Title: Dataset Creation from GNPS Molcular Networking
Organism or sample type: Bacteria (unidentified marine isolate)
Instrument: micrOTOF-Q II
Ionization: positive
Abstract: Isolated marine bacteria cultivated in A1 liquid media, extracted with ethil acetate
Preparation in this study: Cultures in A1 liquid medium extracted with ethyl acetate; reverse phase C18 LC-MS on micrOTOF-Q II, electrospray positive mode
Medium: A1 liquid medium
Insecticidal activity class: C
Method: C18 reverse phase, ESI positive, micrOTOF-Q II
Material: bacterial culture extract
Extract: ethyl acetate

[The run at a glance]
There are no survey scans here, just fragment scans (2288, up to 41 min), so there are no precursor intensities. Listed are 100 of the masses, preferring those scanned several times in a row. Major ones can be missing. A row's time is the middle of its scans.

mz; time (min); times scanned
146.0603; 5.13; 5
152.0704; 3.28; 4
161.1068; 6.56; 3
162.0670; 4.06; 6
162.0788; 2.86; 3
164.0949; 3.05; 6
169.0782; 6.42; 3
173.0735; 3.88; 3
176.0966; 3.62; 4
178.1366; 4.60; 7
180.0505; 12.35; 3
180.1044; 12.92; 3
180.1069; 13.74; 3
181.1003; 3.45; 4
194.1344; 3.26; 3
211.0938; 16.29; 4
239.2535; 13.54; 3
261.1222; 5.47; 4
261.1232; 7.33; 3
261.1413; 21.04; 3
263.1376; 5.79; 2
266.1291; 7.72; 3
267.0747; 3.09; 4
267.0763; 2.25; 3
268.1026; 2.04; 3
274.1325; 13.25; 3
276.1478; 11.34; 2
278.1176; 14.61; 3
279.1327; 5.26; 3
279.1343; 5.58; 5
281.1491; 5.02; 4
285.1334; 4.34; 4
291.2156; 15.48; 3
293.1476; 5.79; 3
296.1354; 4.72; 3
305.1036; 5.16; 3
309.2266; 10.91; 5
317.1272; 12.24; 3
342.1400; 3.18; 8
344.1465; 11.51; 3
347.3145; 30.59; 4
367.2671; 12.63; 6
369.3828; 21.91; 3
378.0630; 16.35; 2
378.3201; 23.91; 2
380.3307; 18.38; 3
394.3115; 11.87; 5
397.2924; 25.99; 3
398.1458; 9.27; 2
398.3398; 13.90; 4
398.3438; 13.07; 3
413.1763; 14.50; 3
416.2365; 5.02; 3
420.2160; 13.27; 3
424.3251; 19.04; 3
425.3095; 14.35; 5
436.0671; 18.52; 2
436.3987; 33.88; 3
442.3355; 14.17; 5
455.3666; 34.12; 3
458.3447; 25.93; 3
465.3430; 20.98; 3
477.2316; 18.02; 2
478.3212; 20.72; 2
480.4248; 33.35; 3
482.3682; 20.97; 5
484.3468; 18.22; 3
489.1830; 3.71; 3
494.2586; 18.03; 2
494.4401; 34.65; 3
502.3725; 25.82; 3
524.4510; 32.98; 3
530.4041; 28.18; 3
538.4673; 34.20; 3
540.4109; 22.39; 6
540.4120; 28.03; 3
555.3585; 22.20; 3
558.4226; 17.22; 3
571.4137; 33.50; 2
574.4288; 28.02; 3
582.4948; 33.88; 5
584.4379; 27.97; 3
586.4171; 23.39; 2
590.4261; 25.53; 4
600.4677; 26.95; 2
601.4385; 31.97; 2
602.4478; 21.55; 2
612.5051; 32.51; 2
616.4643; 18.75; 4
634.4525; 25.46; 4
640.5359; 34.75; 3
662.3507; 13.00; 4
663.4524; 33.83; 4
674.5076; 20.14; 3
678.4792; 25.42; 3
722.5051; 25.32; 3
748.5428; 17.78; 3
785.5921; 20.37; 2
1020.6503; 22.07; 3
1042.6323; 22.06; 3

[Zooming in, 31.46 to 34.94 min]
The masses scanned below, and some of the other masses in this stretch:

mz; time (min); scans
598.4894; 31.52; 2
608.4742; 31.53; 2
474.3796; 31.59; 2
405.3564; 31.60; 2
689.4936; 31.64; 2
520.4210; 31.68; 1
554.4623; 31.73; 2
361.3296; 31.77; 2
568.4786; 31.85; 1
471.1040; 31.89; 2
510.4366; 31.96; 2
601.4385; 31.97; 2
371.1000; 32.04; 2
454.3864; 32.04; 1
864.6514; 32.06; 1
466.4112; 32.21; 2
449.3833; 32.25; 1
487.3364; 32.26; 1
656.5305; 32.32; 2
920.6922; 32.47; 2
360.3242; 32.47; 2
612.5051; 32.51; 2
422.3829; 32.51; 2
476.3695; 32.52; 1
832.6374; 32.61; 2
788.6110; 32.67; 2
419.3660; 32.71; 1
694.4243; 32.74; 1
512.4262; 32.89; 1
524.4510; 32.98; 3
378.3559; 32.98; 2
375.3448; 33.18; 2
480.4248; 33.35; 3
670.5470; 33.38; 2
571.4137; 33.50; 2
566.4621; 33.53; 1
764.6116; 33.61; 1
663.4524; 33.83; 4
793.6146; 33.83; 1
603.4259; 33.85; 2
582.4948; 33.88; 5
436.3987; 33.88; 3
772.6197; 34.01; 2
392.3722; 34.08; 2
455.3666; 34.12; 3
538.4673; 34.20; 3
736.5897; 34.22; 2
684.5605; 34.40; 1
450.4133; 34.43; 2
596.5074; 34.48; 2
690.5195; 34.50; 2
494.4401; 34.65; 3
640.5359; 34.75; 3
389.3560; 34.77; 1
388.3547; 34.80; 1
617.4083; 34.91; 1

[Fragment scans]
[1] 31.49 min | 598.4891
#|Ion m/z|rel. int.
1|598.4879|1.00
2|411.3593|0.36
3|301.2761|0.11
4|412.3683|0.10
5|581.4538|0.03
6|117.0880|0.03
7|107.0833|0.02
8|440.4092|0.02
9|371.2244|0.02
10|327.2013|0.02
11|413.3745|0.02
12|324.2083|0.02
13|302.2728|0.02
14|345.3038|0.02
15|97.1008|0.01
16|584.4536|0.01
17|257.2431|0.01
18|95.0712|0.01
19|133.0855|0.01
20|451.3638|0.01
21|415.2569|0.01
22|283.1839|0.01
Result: Ion formula probably C31H68NO9+.

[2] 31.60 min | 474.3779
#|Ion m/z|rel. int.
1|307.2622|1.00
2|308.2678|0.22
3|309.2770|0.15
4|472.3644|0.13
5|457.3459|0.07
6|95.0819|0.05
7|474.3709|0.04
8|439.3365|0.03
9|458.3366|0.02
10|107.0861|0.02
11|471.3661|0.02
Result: Ion formula probably C26H52NO6+. Another ion of the same compound would help confirm this. Some main peaks are unassigned, so the spectrum may be mixed.

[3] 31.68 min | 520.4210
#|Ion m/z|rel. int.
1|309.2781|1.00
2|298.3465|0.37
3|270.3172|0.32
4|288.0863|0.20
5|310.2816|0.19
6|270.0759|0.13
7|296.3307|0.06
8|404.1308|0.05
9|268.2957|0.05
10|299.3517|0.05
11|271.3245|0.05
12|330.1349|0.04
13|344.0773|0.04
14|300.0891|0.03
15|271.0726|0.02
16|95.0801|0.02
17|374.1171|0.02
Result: Ion formula C28H58NO7+; adduct and structure open.

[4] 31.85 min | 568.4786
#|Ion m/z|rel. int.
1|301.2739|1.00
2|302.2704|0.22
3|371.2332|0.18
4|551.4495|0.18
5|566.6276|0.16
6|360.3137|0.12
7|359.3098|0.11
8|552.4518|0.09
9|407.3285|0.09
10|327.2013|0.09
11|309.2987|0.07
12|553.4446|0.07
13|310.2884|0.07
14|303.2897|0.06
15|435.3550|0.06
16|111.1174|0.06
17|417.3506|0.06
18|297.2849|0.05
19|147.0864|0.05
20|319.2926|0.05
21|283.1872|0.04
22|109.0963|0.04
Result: Mass differences fit NH3 to 551.4495. Fragments with one fitting formula: 111.1174 C8H15+.

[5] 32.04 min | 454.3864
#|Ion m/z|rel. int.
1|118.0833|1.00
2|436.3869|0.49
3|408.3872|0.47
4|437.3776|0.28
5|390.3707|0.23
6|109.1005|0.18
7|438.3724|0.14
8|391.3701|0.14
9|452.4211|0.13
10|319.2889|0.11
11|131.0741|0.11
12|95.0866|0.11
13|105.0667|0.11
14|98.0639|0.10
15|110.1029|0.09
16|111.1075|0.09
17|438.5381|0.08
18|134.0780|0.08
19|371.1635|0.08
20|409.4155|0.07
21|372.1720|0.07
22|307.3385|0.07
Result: Mass differences fit CH2O2 + H2O to 390.3707. Fragments with one fitting formula: 95.0866 C7H11+.

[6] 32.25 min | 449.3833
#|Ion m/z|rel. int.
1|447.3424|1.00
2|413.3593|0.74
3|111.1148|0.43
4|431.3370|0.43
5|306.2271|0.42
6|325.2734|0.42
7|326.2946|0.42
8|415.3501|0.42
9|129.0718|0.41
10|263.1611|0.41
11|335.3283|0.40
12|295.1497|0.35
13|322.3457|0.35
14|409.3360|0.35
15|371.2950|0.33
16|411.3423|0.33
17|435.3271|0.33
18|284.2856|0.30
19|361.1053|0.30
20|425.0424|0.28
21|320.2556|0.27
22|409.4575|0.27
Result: Ion formula probably C25H53O6+. Another ion of the same compound would help confirm this. Some main peaks are unassigned, so the spectrum may be mixed.

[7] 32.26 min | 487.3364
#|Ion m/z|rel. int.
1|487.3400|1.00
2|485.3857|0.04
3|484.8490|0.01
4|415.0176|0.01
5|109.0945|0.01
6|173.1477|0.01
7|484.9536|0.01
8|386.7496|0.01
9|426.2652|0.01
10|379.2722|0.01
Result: Ion formula probably C25H52KO6+. Another ion of the same compound would help confirm this.

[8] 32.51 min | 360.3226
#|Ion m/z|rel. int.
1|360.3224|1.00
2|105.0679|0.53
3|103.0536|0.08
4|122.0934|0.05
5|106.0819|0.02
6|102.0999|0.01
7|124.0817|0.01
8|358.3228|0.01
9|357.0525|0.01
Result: Candidate ion formulas, none certain: C19H42N3O3+, score 0.28; C24H42NO+, score 0.14.

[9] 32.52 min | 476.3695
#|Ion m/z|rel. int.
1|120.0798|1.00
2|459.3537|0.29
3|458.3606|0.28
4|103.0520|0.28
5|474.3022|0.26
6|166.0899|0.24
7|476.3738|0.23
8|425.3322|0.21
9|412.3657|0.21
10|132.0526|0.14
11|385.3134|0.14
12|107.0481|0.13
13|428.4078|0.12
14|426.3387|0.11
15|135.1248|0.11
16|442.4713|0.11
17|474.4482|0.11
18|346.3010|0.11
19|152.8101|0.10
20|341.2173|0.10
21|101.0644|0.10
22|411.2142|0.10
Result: Candidate ion formulas, none certain: C24H50N3O6+, score 0.31.

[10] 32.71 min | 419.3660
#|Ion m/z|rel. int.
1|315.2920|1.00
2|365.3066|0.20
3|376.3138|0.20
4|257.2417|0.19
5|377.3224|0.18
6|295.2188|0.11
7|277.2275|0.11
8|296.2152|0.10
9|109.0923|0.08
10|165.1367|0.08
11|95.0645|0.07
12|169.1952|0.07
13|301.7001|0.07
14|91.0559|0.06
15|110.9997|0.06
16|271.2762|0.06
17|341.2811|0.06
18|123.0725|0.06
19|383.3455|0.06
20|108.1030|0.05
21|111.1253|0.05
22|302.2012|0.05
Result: Candidate ion formulas, none certain: C23H51N2O2S+, score 0.19. Fragments with one fitting formula: 169.1952 C12H25+.

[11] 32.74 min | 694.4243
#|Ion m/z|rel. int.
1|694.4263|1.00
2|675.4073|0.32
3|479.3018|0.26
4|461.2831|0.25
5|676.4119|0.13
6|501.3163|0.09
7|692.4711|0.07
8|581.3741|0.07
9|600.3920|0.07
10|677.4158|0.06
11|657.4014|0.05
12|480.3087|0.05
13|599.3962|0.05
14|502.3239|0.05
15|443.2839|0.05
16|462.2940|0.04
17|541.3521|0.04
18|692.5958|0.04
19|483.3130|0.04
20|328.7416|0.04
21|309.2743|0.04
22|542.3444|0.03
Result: Candidate ion formulas, none certain: C34H65NO11P+, score 0.45; C41H60NO8+, score 0.19; C39H61NNaO8+, score 0.15.

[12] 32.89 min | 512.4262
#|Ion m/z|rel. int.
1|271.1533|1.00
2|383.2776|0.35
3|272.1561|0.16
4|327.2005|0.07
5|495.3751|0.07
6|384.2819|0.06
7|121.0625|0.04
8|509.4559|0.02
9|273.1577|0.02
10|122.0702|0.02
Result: Candidate ion formulas, none certain: C30H58NO5+, score 0.10.

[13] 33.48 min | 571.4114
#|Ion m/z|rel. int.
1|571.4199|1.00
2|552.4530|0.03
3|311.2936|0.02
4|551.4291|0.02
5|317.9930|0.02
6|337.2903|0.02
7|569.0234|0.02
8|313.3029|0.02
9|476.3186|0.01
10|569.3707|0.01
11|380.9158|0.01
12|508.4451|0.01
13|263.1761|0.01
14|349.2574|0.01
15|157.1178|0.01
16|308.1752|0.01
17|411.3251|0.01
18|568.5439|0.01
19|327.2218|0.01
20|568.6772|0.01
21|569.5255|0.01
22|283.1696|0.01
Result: Ion formula probably C30H60NaO8+. Another ion of the same compound would help confirm this.

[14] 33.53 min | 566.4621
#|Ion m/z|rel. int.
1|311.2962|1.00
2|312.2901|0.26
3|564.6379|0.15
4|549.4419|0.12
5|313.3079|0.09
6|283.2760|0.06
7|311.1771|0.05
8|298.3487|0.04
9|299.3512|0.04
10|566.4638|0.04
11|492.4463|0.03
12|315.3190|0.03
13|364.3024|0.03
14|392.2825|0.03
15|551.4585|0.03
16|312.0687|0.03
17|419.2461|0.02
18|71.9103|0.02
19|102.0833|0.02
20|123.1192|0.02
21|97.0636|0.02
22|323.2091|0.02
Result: [M+NH4]+ of C30H60O8; a weak lead is CCCCCCCCCCCCCCCCCC(=O)OCCOCCOCCOCCOCCOCCO or something close to it. Estimated probability 0.66. Likely class: Fatty Acyls. A better scan would help confirm this.
Assigned peaks:
  566.4638 precursor
  313.3079 C20H41O2+
  311.2962 C20H39O2+
  298.3487 C20H44N+

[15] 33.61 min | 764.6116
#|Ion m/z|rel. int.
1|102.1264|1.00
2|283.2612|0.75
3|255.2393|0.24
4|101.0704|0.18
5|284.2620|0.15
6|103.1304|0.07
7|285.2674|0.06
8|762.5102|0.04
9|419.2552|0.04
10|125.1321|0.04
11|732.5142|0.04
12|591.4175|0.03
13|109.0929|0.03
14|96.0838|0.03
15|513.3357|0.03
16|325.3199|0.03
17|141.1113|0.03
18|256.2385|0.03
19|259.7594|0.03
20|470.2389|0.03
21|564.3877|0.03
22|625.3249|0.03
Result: Fragments with one fitting formula: 102.1264 C6H16N+, 101.0704 C4H9N2O+.

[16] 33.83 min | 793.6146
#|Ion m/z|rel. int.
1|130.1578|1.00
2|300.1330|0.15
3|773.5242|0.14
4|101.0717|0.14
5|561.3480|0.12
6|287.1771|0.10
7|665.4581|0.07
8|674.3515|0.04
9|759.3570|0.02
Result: Fragments with one fitting formula: 130.1578 C8H20N+, 101.0717 C4H9N2O+.

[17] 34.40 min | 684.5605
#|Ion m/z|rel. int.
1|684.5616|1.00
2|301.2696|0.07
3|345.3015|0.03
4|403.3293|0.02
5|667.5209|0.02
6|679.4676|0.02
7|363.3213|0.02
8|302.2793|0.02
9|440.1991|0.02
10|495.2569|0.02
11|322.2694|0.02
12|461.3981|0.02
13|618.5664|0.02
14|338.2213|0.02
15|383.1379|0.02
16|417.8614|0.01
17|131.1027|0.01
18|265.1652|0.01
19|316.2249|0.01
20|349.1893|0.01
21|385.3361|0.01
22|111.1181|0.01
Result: Candidate ion formulas, none certain: C43H74NO5+, score 0.25. Fragments with one fitting formula: 111.1181 C8H15+.

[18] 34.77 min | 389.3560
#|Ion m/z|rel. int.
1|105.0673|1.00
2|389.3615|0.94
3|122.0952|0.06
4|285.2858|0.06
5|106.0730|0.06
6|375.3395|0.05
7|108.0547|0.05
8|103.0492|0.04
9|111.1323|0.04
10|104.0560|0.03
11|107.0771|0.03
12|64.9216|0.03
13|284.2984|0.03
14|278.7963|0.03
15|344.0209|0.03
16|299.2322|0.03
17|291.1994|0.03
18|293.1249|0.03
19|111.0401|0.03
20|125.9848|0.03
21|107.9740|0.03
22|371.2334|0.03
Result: Ion formula probably C26H46NO+. What was isolated is the M+1 isotope of that ion.

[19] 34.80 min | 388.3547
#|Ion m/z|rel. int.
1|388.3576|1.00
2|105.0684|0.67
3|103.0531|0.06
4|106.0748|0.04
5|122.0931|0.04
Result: Ion formula probably C26H46NO+. Estimated probability 0.79.
Assigned peaks:
  388.3576 precursor
  105.0684 C8H9+
  103.0531 C8H7+

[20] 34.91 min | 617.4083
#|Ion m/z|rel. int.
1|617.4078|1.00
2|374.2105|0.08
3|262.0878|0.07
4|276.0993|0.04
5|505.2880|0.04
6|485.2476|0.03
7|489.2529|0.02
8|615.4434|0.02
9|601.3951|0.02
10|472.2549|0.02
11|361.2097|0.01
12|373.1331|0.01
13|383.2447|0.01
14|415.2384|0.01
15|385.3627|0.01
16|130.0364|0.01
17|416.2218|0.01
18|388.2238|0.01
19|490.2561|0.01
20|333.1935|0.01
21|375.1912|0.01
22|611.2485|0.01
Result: Ion formula probably C42H53N2O2+. Estimated probability 0.58.
Assigned peaks:
  617.4078 precursor
  505.2880 C34H37N2O2+
  489.2529 C33H33N2O2+
  388.2238 C26H30NO2+
  383.2447 C27H31N2+
  374.2105 C25H28NO2+
  333.1935 C22H25N2O+
  276.0993 C18H14NO2+
  262.0878 C17H12NO2+
Possible structures for C42H52N2O2 [M+H]+ (probability):
  3,3-bis(2-methyl-1-octylindol-3-yl)-2-benzofuran-1-one, CCCCCCCCn1c(C)c(C2(c3c(C)n(CCCCCCCC)c4ccccc34)OC(=O)c3ccccc32)c2ccccc21: 0.48
  not listed: 0.52

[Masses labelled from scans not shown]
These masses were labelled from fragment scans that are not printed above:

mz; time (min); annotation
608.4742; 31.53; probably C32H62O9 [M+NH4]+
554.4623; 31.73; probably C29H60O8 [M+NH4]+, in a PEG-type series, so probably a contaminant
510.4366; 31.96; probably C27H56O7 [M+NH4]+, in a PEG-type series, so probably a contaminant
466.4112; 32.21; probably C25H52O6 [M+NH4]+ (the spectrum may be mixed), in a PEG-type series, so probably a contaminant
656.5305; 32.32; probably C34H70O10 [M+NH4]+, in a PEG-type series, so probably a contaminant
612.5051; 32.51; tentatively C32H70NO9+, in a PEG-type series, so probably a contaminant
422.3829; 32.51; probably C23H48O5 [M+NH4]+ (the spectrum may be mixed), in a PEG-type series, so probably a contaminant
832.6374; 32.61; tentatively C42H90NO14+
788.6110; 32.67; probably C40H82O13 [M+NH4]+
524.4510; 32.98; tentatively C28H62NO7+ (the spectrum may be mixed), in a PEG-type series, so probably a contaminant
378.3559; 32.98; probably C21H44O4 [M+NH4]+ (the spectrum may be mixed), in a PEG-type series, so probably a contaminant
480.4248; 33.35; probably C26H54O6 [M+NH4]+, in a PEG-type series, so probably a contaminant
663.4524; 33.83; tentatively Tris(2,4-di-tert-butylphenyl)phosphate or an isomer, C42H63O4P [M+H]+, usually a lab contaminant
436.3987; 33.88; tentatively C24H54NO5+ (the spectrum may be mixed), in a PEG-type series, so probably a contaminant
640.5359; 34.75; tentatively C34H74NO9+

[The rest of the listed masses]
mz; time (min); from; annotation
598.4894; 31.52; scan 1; tentatively C31H68NO9+, in a PEG-type series, so probably a contaminant
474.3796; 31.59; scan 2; tentatively C26H52NO6+ (the spectrum may be mixed)
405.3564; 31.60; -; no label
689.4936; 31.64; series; likely a PEG-type polymer or detergent, in a series 44.026 Da apart in neutral mass
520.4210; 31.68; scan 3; probably C28H58NO7+
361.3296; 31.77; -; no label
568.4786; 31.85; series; likely a PEG-type polymer or detergent, in a series 44.026 Da apart in neutral mass
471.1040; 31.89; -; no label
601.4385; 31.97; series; likely a PEG-type polymer or detergent, in a series 44.026 Da apart in neutral mass
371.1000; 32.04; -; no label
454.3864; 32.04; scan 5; no label
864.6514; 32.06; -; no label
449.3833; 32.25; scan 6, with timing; probably [M+H]+ of the molecule that gives 466.4112 (C25H52O6), in a PEG-type series, so probably a contaminant
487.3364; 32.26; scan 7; tentatively C25H52KO6+
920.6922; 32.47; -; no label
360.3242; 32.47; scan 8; no label
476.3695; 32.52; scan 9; no label
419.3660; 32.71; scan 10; no label
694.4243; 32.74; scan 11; no label
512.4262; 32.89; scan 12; no label
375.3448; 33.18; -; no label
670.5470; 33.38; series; likely a PEG-type polymer or detergent, in a series 44.026 Da apart in neutral mass
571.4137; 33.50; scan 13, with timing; probably [M+Na]+ of the molecule that gives 566.4621 (tentatively CCCCCCCCCCCCCCCCCC(=O)OCCOCCOCCOCCOCCOCCO or an isomer), usually a lab contaminant
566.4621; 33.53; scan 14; tentatively CCCCCCCCCCCCCCCCCC(=O)OCCOCCOCCOCCOCCOCCO or an isomer, C30H60O8 [M+NH4]+, usually a lab contaminant
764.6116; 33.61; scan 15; no label
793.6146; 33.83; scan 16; no label
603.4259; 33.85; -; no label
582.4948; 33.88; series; likely a PEG-type polymer or detergent, in a series 44.026 Da apart in neutral mass
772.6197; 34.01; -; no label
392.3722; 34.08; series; likely a PEG-type polymer or detergent, in a series 44.026 Da apart in neutral mass
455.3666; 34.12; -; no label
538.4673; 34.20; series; likely a PEG-type polymer or detergent, in a series 44.026 Da apart in neutral mass
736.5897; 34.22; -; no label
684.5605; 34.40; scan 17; no label
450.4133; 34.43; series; likely a PEG-type polymer or detergent, in a series 44.026 Da apart in neutral mass
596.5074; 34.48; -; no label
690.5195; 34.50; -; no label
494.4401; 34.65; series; likely a PEG-type polymer or detergent, in a series 44.026 Da apart in neutral mass
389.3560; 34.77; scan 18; perhaps an isotope peak of C26H46NO+
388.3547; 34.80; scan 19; tentatively C26H46NO+
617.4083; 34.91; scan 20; tentatively C42H53N2O2+

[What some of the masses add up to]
- At 32.21 min, 2 masses probably come from one molecule, C25H52O6, in a PEG-type series, so probably a contaminant: 466.4112 [M+NH4]+ and 449.3833 [M+H]+.
- At 33.53 min, 2 masses probably come from one molecule, tentatively CCCCCCCCCCCCCCCCCC(=O)OCCOCCOCCOCCOCCOCCO or an isomer (C30H60O8), usually a lab contaminant: 566.4621 [M+NH4]+ and 571.4137 [M+Na]+.